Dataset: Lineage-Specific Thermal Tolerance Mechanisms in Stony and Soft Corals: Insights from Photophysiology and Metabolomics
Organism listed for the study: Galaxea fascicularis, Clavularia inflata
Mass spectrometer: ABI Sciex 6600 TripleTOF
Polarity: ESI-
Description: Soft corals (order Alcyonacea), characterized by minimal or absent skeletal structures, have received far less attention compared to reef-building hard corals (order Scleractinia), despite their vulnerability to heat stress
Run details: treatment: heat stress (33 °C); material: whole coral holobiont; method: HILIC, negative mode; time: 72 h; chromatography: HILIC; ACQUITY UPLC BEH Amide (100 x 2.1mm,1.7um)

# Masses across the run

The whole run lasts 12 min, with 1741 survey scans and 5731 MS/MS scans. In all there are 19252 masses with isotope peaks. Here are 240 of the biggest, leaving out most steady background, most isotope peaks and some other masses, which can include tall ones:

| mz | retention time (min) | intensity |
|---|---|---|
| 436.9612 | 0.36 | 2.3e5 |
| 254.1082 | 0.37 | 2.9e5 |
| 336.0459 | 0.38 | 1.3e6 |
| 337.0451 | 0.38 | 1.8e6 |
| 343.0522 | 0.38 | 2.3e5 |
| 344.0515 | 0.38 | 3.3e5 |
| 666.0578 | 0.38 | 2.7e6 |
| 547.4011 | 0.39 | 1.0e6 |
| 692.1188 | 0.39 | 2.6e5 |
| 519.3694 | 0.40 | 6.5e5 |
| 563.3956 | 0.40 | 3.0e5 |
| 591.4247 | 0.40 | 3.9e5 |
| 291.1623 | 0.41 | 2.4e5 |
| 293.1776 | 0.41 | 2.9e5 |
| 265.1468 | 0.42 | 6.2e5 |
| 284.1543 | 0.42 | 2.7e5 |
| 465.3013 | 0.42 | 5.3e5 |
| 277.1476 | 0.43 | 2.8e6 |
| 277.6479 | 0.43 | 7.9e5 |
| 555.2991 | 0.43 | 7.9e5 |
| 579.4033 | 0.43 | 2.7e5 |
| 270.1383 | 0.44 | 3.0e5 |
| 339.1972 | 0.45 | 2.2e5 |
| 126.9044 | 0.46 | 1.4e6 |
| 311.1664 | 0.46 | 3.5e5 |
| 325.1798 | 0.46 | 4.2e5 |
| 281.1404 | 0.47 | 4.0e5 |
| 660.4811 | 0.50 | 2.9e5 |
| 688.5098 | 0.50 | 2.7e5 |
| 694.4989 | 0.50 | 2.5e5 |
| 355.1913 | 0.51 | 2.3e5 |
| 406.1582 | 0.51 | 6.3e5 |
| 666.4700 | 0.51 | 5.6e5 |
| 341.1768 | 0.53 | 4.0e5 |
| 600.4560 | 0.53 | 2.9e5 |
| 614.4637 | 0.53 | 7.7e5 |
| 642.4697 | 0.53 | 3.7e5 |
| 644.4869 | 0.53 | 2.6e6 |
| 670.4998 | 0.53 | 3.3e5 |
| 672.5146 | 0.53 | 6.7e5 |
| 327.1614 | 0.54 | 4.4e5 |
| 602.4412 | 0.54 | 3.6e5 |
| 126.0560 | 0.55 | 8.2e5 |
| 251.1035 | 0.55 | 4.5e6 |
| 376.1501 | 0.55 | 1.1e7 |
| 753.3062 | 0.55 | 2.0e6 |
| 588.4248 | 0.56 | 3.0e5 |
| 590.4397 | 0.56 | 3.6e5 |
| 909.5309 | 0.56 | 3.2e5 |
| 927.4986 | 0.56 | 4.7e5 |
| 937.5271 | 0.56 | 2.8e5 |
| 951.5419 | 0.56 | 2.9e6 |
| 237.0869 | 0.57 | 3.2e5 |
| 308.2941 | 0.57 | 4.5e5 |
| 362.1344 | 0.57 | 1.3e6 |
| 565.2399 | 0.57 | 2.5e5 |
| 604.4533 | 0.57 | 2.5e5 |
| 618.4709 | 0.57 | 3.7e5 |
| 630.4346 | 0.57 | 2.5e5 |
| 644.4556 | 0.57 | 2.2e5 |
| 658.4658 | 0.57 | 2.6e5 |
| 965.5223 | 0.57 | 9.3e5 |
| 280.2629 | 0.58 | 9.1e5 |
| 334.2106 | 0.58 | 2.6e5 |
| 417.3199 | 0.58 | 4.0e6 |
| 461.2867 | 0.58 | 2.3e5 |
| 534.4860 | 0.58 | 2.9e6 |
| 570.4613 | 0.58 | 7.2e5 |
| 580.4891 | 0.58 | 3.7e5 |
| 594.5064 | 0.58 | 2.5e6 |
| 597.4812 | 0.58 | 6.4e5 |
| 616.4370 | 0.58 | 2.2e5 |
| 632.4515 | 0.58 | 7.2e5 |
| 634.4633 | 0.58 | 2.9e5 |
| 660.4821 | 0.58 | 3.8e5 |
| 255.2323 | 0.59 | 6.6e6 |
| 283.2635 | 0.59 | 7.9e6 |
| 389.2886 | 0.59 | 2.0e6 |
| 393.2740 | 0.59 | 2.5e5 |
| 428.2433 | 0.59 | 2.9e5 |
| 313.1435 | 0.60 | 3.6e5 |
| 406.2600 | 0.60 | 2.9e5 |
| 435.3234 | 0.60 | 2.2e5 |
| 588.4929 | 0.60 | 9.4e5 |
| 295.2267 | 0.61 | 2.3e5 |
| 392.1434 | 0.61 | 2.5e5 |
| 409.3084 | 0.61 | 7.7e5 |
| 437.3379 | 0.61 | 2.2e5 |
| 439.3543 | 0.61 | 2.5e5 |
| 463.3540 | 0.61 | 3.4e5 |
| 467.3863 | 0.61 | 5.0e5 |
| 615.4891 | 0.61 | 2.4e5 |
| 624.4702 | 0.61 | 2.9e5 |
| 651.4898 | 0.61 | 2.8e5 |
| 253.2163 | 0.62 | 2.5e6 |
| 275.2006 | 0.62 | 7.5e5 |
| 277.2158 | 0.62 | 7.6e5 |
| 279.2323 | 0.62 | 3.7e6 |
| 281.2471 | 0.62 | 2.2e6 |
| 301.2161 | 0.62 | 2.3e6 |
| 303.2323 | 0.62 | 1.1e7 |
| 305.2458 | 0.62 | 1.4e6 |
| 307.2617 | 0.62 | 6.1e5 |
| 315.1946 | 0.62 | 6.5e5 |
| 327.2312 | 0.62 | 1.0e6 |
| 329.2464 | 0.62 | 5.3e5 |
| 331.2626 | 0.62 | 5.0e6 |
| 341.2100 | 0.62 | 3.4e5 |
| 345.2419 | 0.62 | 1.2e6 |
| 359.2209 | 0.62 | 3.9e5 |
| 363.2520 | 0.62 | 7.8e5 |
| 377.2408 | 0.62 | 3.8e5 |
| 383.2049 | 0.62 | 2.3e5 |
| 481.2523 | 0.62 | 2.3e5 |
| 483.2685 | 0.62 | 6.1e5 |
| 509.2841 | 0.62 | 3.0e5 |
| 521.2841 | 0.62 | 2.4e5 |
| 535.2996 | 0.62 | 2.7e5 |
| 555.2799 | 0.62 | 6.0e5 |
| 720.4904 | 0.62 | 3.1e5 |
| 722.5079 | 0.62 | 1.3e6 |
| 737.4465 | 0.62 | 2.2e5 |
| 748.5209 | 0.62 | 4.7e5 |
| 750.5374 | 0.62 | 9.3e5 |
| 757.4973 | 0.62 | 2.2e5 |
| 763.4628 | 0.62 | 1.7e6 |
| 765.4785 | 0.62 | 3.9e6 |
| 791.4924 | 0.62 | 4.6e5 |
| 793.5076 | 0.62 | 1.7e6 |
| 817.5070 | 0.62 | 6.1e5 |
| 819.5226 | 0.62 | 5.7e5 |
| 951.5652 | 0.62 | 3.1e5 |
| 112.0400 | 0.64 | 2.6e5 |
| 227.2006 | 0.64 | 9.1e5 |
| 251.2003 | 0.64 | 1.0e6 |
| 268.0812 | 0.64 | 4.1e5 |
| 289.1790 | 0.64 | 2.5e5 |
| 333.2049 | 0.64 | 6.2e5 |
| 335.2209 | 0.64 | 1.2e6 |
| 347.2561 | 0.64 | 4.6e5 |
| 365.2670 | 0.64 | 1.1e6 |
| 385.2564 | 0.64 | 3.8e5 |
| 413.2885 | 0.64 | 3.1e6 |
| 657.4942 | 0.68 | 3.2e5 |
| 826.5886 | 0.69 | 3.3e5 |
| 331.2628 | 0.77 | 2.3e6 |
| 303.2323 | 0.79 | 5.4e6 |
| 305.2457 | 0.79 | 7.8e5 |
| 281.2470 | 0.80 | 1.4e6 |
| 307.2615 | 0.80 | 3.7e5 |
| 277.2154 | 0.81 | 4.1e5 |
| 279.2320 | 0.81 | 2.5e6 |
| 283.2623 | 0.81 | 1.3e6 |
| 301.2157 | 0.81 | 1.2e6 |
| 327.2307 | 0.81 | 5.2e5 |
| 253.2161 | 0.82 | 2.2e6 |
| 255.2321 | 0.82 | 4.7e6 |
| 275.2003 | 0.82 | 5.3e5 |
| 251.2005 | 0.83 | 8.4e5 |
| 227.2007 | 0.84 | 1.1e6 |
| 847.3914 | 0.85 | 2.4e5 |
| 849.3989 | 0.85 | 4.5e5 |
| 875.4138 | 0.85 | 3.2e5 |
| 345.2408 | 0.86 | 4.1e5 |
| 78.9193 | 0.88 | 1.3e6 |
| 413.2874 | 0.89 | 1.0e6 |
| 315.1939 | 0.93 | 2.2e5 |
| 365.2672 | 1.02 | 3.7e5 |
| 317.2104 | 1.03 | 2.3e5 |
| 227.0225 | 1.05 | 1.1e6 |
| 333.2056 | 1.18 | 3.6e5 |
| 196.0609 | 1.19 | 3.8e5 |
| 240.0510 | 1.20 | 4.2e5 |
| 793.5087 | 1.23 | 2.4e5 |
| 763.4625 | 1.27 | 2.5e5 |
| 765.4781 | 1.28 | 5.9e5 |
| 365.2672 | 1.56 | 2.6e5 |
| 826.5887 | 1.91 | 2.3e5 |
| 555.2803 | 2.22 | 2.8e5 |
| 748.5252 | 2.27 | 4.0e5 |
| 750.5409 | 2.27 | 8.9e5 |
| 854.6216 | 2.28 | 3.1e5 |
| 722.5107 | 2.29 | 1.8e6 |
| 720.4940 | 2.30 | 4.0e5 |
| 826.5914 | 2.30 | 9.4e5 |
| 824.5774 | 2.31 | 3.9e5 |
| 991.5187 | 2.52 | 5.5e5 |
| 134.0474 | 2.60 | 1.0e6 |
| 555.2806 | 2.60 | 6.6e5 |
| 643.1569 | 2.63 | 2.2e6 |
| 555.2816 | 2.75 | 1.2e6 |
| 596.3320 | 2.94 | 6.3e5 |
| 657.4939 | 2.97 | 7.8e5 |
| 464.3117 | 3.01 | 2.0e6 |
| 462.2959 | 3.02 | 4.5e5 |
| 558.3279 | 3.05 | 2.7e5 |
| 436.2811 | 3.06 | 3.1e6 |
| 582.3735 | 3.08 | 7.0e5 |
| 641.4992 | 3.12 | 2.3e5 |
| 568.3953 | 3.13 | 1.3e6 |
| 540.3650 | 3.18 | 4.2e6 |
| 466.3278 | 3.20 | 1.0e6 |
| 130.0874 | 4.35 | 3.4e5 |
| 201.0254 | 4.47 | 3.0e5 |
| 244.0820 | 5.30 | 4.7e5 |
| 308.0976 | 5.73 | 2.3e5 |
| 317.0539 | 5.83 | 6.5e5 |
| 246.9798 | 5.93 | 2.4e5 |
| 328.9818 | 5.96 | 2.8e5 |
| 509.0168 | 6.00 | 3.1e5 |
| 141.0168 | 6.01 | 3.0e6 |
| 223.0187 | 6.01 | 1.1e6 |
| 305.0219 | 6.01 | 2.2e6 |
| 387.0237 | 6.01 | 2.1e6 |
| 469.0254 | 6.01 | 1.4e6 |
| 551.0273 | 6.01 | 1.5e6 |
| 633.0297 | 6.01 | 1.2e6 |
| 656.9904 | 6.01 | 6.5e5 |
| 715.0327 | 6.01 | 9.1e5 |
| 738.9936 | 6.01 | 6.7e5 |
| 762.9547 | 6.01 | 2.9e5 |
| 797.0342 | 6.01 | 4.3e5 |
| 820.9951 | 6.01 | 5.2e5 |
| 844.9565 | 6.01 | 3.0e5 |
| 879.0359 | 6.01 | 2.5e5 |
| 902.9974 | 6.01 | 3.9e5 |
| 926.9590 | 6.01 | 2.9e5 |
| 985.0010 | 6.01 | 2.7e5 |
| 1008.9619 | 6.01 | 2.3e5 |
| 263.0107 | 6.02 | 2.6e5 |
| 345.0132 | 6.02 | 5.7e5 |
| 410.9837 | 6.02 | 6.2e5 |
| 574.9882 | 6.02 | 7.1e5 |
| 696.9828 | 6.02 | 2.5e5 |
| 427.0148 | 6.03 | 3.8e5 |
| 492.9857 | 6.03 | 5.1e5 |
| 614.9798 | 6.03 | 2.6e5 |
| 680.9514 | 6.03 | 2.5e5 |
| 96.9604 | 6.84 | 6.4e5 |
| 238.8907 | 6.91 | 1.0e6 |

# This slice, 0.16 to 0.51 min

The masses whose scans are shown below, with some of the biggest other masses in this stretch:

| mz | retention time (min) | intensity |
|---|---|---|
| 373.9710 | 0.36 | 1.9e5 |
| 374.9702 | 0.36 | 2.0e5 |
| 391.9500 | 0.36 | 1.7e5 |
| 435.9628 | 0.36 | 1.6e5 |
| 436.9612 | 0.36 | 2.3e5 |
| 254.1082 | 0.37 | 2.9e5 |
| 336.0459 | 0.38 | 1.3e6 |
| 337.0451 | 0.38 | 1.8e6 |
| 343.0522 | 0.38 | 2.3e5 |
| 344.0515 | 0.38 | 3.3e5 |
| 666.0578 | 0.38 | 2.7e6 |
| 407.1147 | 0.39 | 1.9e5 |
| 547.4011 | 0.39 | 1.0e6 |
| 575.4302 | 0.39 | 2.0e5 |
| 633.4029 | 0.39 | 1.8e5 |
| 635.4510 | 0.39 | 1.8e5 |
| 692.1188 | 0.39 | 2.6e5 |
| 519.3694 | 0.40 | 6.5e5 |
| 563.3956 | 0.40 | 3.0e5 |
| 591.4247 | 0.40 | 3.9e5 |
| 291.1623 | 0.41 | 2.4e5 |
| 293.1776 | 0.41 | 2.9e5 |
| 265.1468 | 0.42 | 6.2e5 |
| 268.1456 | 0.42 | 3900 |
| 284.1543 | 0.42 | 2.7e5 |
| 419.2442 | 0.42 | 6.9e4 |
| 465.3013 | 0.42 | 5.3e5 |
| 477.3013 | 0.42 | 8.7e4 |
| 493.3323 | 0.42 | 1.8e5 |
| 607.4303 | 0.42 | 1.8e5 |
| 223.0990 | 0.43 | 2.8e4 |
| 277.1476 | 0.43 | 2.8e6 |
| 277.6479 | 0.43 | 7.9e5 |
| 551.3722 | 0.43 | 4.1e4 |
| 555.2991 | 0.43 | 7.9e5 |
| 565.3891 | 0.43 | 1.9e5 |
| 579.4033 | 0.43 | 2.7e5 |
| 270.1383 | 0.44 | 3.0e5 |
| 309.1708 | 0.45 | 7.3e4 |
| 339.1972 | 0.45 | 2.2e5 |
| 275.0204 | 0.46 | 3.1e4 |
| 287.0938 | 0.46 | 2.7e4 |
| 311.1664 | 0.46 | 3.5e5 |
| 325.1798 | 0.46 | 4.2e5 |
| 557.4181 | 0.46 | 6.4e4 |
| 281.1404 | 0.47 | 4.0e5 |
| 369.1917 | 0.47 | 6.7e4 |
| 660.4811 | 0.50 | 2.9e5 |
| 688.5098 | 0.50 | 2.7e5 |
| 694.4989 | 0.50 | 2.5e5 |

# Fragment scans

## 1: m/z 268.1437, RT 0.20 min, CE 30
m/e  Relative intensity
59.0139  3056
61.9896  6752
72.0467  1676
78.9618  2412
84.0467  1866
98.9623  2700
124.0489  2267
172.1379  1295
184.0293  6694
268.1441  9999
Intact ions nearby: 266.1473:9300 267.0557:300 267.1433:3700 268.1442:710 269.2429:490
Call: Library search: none. Formula: undetermined. By mass alone: 84.0467 C4H6NO-, 72.0467 C3H6NO-, 59.0139 C2H3O2-.

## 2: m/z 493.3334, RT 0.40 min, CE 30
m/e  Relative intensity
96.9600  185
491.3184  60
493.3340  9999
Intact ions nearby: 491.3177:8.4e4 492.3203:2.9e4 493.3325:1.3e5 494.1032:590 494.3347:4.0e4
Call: [M-H]- of C29H50O4S; a weak lead is beta-Sitosteryl sulfate, CCC(CCC(C)C1CCC2C3CC=C4CC(OS(=O)(=O)O)CCC4(C)C3CCC12C)C(C)C or something close to it.
Peak assignments:
493.3340 = precursor
96.9600 = HO4S-
Chance of each structure for C29H50O4S [M-H]-:
beta-Sitosteryl sulfate, CCC(CCC(C)C1CCC2C3CC=C4CC(OS(=O)(=O)O)CCC4(C)C3CCC12C)C(C)C (39%)
CC(C)CCCC(C)C1CCC2(C)C3CC=C4CC(OS(=O)(=O)O)CCC4(C)C3(C)CCC12C (4%)
other (57%)

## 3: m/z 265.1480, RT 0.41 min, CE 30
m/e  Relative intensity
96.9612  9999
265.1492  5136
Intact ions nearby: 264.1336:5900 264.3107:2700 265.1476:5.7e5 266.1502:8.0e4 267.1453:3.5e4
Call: [M-H]- of C12H26O4S; probably Dodecyl sulfate, CCCCCCCCCCCCOS(=O)(=O)O or a near isomer. Class: Organic sulfuric acids and derivatives.
Peak assignments:
265.1492 = precursor
96.9612 = HO4S-

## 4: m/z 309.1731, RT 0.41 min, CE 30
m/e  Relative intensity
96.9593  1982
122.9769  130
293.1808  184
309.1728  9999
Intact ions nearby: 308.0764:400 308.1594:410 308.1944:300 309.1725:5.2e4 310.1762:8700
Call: Likely formula C14H30O5S ([M-H]-, ion C14H29O5S-). Class: Organic sulfuric acids and derivatives.
Peak assignments:
309.1728 = precursor
122.9769 = C2H3O4S-
96.9593 = HO4S-
Chance of each structure for C14H30O5S [M-H]-:
C12-ae1s (tentative), CCCCCCCCCCCCOCCOS(=O)(=O)O (15%)
2-hydroxytetradecyl hydrogen sulfate, CCCCCCCCCCCCC(O)COS(=O)(=O)O (3%)
other (82%)

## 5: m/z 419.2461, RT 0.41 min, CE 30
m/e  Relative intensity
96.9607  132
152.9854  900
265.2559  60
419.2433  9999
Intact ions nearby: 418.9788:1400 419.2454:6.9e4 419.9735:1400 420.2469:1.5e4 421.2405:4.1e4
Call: Ion formula probably C21H39O6S-.
Peak assignments:
419.2433 = precursor
152.9854 = C3H5O5S-
96.9607 = HO4S-
Chance of each structure for C21H40O6S [M-H]-:
CCCCCCCCC=CCCCCCCCC1OCC(COS(=O)(=O)O)O1 (32%)
[2-[(Z)-heptadec-8-enyl]-1,3-dioxan-5-yl] hydrogen sulfate, CCCCCCCCC=CCCCCCCCC1OCC(OS(=O)(=O)O)CO1 (7%)
other (61%)

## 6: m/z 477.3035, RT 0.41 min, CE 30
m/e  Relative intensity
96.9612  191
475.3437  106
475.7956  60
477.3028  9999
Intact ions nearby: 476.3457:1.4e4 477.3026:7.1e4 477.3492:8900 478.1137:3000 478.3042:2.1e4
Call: Ion formula probably C28H45O4S-.
Peak assignments:
477.3028 = precursor
96.9612 = HO4S-
Chance of each structure for C28H46O4S [M-H]-:
C=C(C)C(C)C=CC(C)C1CCC2C3CCC4CC(OS(=O)(=O)O)CCC4(C)C3CCC12C (28%)
C=CC(C)CCCC(C)C1CCC2C3CC=C4CC(OS(=O)(=O)O)CCC4(C)C3CCC12C (4%)
24-methylene-cholesterol sulfate, C=C(CCC(C)C1CCC2C3CC=C4CC(OS(=O)(=O)O)CCC4(C)C3CCC12C)C(C)C (4%)
CC(C)C(C)C=CC(C)C1CCC2C3CC=C4CC(OS(=O)(=O)O)CCC4(C)C3CCC12C (3%)
other (61%)

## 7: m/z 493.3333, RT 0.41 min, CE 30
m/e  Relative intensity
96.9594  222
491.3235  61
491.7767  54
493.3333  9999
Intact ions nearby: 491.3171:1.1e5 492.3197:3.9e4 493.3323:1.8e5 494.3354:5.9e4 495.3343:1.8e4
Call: [M-H]- of C29H50O4S; probably beta-Sitosteryl sulfate, CCC(CCC(C)C1CCC2C3CC=C4CC(OS(=O)(=O)O)CCC4(C)C3CCC12C)C(C)C or a near isomer. Class: Steroids and steroid derivatives.
Peak assignments:
493.3333 = precursor
96.9594 = HO4S-
Chance of each structure for C29H50O4S [M-H]-:
beta-Sitosteryl sulfate, CCC(CCC(C)C1CCC2C3CC=C4CC(OS(=O)(=O)O)CCC4(C)C3CCC12C)C(C)C (42%)
CCC(CCC(C)C1CCC2C3=CCC4CC(OS(=O)(=O)O)CCC4(C)C3CCC21C)C(C)C (15%)
CC(C)CCCC(C)C1CCC2(C)C3CC=C4CC(OS(=O)(=O)O)CCC4(C)C3(C)CCC12C (10%)
CCC(CCC(C)C1CCC2C3C=CC4CC(OS(=O)(=O)O)CCC4(C)C3CCC12C)C(C)C (8%)
other (25%)

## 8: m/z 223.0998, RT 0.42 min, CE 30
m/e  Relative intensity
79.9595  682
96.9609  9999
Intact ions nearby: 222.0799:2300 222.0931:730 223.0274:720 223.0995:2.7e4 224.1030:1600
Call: Likely formula C9H20O4S ([M-H]-, ion C9H19O4S-).
Peak assignments:
96.9609 = HO4S-
Chance of each structure for C9H20O4S [M-H]-:
Monononyl sulfate, CCCCCCCCCOS(=O)(=O)O (11%)
7-methyloctyl hydrogen sulfate, CC(C)CCCCCCOS(=O)(=O)O (3%)
3-methyloctyl hydrogen sulfate, CCCCCC(C)CCOS(=O)(=O)O (3%)
other (83%)

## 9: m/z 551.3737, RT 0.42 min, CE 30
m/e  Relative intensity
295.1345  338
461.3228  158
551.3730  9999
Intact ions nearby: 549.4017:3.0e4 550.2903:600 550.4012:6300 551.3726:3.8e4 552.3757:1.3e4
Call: Ion formula probably C33H52NaO5-. This ion alone may not settle the call.
Peak assignments:
551.3730 = precursor
295.1345 = C19H19O3-

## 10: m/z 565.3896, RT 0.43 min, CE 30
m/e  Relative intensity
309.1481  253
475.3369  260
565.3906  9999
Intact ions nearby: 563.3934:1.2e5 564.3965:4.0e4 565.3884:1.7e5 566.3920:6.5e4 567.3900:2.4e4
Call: Ion formula probably C33H55O7-. What was isolated is the M+2 isotope of that ion.

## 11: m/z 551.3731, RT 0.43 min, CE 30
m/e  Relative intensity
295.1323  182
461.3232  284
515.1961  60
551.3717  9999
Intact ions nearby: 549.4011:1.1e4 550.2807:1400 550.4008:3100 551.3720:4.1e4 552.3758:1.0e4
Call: Ion formula probably C33H52NaO5-. This ion alone may not settle the call.

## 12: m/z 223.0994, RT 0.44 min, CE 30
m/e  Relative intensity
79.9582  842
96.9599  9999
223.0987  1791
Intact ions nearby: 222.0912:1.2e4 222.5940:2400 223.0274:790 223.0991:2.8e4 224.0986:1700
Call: Likely formula C9H20O4S ([M-H]-, ion C9H19O4S-). Class: Organic sulfuric acids and derivatives.
Peak assignments:
223.0987 = precursor
96.9599 = HO4S-
Chance of each structure for C9H20O4S [M-H]-:
Monononyl sulfate, CCCCCCCCCOS(=O)(=O)O (11%)
7-methyloctyl hydrogen sulfate, CC(C)CCCCCCOS(=O)(=O)O (3%)
3-methyloctyl hydrogen sulfate, CCCCCC(C)CCOS(=O)(=O)O (3%)
other (83%)

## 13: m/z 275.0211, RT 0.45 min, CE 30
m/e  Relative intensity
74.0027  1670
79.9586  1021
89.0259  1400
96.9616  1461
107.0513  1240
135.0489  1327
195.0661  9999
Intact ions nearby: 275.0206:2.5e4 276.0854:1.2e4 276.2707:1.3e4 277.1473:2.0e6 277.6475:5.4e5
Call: Likely formula C10H12O7S ([M-H]-, ion C10H11O7S-).
Peak assignments:
195.0661 = C10H11O4- (SO3 lost)
107.0513 = C7H7O-
Chance of each structure for C10H12O7S [M-H]-:
COC(=O)C(O)Cc1ccc(OS(=O)(=O)O)cc1 (in silico) (16%)
other (84%)

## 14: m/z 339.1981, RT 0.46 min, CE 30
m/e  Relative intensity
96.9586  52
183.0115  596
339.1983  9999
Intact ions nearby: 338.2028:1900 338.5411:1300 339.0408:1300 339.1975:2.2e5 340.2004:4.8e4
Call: Ion formula probably C19H31O3S-.
Peak assignments:
339.1983 = precursor
183.0115 = C8H7O3S-

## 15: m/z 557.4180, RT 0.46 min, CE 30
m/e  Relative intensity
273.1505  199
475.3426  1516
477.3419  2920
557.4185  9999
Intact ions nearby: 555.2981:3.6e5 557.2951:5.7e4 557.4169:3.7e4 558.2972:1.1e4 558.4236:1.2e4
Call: Ion formula probably C35H57O5-. This ion alone may not settle the call. The spectrum may be mixed.

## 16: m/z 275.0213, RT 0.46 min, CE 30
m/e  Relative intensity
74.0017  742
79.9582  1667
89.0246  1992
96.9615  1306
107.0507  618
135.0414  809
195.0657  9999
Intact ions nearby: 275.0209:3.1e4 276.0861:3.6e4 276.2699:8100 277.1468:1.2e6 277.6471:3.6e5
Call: Likely formula C10H12O7S ([M-H]-, ion C10H11O7S-).
Peak assignments:
195.0657 = C10H11O4- (SO3 lost)
107.0507 = C7H7O-
89.0246 = C3H5O3-
Chance of each structure for C10H12O7S [M-H]-:
COC(=O)C(O)Cc1ccc(OS(=O)(=O)O)cc1 (in silico) (16%)
other (84%)

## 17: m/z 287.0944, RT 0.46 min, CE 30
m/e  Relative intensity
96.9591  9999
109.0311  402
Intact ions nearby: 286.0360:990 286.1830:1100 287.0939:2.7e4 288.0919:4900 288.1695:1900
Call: Likely formula C13H20O5S ([M-H]-, ion C13H19O5S-).
Peak assignments:
109.0311 = C3H9O2S-
96.9591 = HO4S-

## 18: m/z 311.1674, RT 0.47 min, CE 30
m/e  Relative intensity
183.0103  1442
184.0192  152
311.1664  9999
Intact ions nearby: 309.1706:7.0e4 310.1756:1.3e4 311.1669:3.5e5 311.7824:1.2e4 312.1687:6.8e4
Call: Likely formula C17H28O3S ([M-H]-, ion C17H27O3S-). Class: Benzene and substituted derivatives.
Peak assignments:
311.1664 = precursor
183.0103 = C8H7O3S-
Chance of each structure for C17H28O3S [M-H]-:
4-undecan-2-ylbenzenesulfonic acid, CCCCCCCCCC(C)c1ccc(S(=O)(=O)O)cc1 (14%)
4-undecan-3-ylbenzenesulfonic acid, CCCCCCCCC(CC)c1ccc(S(=O)(=O)O)cc1 (5%)
C11-LAS, CCCCCCC(CCCC)c1ccc(S(=O)(=O)O)cc1 (4%)
other (77%)

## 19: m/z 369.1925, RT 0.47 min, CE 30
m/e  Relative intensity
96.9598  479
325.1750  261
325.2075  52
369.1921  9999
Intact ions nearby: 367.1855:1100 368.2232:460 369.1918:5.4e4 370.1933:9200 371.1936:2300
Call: Elutes with scan 4, and the two masses fit one molecule, C14H30O5S, as [M-H]- there and [M+CH3COO]- here. [M+CH3COO]- of C14H30O5S; probably C12-ae1s (tentative), CCCCCCCCCCCCOCCOS(=O)(=O)O or a near isomer. This ion alone may not settle the call.
Peak assignments:
369.1921 = precursor
325.2075 = C15H33O5S- (CO2 lost)
96.9598 = HO4S-

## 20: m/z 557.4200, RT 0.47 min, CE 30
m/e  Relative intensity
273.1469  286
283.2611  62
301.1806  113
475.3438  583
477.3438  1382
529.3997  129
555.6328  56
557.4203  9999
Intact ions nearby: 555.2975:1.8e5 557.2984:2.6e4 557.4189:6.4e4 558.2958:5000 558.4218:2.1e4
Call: Ion formula probably C35H57O5-. This ion alone may not settle the call.

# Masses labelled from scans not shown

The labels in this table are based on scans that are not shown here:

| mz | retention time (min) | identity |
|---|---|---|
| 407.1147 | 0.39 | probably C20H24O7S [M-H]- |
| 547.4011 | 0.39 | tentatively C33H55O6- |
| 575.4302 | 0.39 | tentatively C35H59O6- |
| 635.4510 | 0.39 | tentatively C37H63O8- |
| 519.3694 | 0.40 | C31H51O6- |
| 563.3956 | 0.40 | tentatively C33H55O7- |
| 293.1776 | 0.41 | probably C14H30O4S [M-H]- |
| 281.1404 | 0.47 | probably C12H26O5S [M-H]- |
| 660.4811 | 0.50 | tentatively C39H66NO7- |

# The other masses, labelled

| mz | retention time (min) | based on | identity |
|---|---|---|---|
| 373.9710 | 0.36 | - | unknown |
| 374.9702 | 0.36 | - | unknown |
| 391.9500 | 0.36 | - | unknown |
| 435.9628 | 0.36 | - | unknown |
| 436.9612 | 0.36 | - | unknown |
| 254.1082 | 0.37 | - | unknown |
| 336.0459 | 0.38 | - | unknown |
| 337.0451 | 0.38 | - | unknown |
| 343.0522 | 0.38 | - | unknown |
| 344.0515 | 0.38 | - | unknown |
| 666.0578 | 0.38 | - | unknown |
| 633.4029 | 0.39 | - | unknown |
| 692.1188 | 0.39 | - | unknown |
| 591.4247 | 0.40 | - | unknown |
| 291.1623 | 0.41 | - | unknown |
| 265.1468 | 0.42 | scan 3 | likely Dodecyl sulfate or an isomer, C12H26O4S [M-H]-, usually a lab contaminant |
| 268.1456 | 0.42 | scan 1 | unknown |
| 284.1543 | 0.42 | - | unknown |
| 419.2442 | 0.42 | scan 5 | tentatively C21H39O6S- |
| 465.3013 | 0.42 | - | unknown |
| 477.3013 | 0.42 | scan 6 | tentatively C28H45O4S- |
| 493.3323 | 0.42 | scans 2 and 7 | likely beta-Sitosteryl sulfate or an isomer, C29H50O4S [M-H]- |
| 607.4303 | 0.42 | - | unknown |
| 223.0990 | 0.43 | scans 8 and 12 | probably C9H20O4S [M-H]- |
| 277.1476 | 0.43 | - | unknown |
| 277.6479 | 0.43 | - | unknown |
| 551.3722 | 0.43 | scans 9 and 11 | tentatively C33H52NaO5- |
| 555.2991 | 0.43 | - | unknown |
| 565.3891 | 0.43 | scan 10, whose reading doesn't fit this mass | unknown |
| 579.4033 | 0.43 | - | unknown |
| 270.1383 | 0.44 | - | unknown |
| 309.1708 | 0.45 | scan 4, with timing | probably [M-H]- of the molecule that gives 369.1917 (likely C12-ae1s (tentative) or an isomer), usually a lab contaminant |
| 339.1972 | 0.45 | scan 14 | tentatively C19H31O3S- |
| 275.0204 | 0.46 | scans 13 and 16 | probably C10H12O7S [M-H]- |
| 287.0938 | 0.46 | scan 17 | probably C13H20O5S [M-H]- |
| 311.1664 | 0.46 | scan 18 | probably C17H28O3S [M-H]- |
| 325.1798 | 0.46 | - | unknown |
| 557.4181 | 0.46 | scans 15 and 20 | tentatively C35H57O5- (the spectrum may be mixed) |
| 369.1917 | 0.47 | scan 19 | likely C12-ae1s (tentative) or an isomer, C14H30O5S [M+CH3COO]-, usually a lab contaminant |
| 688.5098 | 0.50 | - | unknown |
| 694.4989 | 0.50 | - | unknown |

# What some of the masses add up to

- At 0.47 min, 2 masses probably come from one molecule, likely C12-ae1s (tentative) or an isomer (C14H30O5S), usually a lab contaminant: 369.1917 [M+CH3COO]- and 309.1708 [M-H]-.